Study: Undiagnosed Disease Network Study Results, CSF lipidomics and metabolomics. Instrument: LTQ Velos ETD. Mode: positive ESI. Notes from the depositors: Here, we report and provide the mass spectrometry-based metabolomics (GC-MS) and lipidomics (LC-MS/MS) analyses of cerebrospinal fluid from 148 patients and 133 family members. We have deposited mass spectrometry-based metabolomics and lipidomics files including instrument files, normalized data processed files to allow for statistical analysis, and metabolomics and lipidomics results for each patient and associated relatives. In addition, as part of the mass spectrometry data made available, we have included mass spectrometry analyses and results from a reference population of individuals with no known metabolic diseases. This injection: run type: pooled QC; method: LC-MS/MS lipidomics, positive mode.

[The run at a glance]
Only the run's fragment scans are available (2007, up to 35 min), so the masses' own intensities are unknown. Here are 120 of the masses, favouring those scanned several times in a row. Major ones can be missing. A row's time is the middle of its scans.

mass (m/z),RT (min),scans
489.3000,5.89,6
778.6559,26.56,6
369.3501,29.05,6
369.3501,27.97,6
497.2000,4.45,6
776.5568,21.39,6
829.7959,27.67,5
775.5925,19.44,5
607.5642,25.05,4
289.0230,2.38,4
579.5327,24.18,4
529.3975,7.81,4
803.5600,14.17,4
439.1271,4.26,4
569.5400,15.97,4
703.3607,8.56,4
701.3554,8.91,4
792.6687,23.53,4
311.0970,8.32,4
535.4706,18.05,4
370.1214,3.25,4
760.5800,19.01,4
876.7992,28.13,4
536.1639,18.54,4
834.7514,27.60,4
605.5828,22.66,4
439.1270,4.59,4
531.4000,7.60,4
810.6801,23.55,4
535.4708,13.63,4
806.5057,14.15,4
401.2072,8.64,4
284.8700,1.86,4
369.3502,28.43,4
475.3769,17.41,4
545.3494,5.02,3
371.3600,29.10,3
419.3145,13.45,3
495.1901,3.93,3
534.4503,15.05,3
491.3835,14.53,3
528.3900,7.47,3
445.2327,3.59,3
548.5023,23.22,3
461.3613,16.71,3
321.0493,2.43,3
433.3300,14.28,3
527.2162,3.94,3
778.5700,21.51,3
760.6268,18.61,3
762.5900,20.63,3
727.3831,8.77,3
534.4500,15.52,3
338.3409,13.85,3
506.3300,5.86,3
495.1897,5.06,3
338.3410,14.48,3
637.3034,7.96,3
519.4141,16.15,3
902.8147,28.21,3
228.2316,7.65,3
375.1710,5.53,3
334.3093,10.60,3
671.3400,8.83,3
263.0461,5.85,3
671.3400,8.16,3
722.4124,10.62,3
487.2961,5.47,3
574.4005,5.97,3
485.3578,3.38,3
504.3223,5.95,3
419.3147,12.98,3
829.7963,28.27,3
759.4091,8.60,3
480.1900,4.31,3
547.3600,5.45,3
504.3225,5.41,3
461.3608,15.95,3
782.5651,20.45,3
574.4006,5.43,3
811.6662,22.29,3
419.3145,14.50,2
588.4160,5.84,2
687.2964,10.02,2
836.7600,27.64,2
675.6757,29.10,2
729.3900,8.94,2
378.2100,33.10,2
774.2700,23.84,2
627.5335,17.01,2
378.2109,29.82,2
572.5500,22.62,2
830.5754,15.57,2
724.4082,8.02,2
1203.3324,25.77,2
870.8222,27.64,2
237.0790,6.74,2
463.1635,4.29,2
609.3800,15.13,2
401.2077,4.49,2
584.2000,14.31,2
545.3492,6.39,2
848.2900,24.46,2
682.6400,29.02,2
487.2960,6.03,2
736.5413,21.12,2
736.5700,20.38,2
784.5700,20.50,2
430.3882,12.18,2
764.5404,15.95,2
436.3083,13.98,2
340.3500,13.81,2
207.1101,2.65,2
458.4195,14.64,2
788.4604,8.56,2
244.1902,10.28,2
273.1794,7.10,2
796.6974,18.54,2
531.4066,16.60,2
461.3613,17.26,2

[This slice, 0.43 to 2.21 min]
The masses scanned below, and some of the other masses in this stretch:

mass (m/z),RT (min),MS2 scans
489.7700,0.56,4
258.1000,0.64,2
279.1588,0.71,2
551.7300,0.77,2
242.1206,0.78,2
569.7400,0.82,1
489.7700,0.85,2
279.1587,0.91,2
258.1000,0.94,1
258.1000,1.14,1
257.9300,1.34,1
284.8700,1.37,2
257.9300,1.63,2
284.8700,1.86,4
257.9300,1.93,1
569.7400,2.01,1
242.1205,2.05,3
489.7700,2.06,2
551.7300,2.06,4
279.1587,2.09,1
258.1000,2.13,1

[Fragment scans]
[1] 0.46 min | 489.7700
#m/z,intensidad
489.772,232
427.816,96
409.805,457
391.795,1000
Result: Likely inorganic or metal-containing ion.

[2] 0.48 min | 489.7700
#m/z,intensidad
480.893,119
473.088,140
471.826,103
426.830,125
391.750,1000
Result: Likely inorganic or metal-containing ion. A better scan would help confirm this.

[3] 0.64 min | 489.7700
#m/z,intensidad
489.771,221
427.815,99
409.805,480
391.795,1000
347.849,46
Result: Likely inorganic or metal-containing ion.

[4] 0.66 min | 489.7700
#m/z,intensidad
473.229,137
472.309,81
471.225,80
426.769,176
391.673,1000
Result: Likely inorganic or metal-containing ion. A better scan would help confirm this.

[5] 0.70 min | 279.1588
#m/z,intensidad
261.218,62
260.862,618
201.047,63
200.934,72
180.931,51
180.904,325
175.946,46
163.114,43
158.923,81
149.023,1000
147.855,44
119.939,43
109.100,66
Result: Likely formula C16H22O4 ([M+H]+, ion C16H23O4+). Class: Benzene and substituted derivatives. A better scan would help confirm this.
Assigned peaks: 109.100 C8H13+; 149.023 C8H5O3+

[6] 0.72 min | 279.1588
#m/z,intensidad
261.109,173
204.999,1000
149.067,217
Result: Composition C16H23O4+; not identified further. A better scan would help confirm this. Much of the strong signal is not assigned to this ion.

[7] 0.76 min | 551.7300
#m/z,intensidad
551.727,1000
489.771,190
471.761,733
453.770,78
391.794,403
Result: Likely inorganic or metal-containing ion.

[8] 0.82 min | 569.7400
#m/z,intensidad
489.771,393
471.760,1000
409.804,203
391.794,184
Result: Likely inorganic or metal-containing ion.

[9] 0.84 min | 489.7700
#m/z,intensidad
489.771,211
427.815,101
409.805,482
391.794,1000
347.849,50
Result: Likely inorganic or metal-containing ion.

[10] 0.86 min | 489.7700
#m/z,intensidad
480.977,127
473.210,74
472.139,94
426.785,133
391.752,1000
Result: Likely inorganic or metal-containing ion. A better scan would help confirm this.

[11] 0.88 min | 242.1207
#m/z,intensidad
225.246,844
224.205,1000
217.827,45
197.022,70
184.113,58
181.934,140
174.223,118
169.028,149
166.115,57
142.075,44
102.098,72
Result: Tentative composition C12H20NO2S+. A better scan would help confirm this. Much of the strong signal is not assigned to this ion.

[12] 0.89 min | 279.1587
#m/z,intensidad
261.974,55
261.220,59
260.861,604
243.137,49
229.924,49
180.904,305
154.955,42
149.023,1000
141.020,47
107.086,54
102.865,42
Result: Likely formula C16H22O4 ([M+H]+, ion C16H23O4+). Class: Benzene and substituted derivatives.
Assigned peaks: 107.086 C8H11+; 149.023 C8H5O3+; 243.137 C16H19O2+ (2 H2O lost)

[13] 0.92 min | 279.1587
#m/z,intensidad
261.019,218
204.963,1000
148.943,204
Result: Tentative composition C16H23O4+. A better scan would help confirm this. Much of the strong signal is not assigned to this ion.

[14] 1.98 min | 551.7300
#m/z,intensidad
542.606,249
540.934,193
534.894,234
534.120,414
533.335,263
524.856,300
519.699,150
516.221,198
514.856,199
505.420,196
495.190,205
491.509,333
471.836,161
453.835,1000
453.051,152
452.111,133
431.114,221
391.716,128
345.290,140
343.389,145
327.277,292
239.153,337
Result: Likely inorganic or metal-containing ion. A better scan would help confirm this.

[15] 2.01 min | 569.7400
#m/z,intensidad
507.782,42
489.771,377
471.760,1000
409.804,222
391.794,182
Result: Likely inorganic or metal-containing ion.

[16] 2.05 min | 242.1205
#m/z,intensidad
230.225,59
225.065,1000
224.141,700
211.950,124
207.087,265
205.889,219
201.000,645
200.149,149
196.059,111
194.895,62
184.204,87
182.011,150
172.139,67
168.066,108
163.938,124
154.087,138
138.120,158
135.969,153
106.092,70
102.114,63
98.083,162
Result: Tentative composition C12H20NO2S+. A better scan would help confirm this. Much of the strong signal is not assigned to this ion.

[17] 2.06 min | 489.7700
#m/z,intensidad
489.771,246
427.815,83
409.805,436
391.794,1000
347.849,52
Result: Likely inorganic or metal-containing ion.

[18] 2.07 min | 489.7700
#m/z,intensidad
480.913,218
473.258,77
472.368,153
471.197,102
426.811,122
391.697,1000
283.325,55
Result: Likely inorganic or metal-containing ion. A better scan would help confirm this.

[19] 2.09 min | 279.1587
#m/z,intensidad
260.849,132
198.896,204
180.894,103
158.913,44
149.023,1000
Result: Likely formula C16H22O4 ([M+H]+, ion C16H23O4+).
Assigned peaks: 149.023 C8H5O3+
Candidates for C16H22O4 [M+H]+, with the chance of each: Dibutyl phthalate, CCCCOC(=O)c1ccccc1C(=O)OCCCC (0.14); Diisobutyl phthalate, CC(C)COC(=O)c1ccccc1C(=O)OCC(C)C (0.06); Octyl hydrogen phthalate, CCCCCCCCOC(=O)c1ccccc1C(=O)O (0.05); 2-Methyl butyl propyl phthalate, CCCOC(=O)c1ccccc1C(=O)OCC(C)CC (0.03); none of these (0.72)

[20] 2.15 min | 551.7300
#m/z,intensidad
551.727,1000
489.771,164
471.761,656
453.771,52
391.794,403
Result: Likely inorganic or metal-containing ion.

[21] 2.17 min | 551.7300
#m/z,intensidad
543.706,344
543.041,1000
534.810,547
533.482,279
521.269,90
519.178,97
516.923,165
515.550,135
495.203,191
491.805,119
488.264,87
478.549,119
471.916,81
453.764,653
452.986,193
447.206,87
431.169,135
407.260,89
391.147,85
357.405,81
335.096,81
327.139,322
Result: Likely inorganic or metal-containing ion. A better scan would help confirm this.

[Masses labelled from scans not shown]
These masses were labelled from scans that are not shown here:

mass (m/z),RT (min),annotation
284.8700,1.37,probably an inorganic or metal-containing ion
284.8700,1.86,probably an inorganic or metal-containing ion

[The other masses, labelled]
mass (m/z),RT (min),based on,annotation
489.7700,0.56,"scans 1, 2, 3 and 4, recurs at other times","probably an inorganic or metal-containing ion (perhaps background, or a peak's tail)"
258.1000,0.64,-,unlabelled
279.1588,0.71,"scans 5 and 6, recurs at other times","probably C16H22O4 [M+H]+ (perhaps background, or a peak's tail)"
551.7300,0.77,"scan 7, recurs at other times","probably an inorganic or metal-containing ion (perhaps background, or a peak's tail)"
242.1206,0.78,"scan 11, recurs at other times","tentatively C12H20NO2S+ (the spectrum may be mixed) (perhaps background, or a peak's tail)"
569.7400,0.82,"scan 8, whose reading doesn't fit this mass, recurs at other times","unlabelled (perhaps background, or a peak's tail)"
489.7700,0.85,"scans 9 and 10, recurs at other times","probably an inorganic or metal-containing ion (perhaps background, or a peak's tail)"
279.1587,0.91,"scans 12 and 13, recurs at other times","probably C16H22O4 [M+H]+ (perhaps background, or a peak's tail)"
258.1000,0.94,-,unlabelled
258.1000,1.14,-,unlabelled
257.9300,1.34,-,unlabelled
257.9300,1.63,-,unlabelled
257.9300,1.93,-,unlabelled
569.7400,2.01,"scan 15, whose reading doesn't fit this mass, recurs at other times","unlabelled (perhaps background, or a peak's tail)"
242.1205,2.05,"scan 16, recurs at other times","tentatively C12H20NO2S+ (the spectrum may be mixed) (perhaps background, or a peak's tail)"
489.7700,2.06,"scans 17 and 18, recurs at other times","probably an inorganic or metal-containing ion (perhaps background, or a peak's tail)"
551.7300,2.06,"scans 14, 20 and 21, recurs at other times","probably an inorganic or metal-containing ion (perhaps background, or a peak's tail)"
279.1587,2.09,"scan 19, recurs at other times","probably C16H22O4 [M+H]+ (perhaps background, or a peak's tail)"
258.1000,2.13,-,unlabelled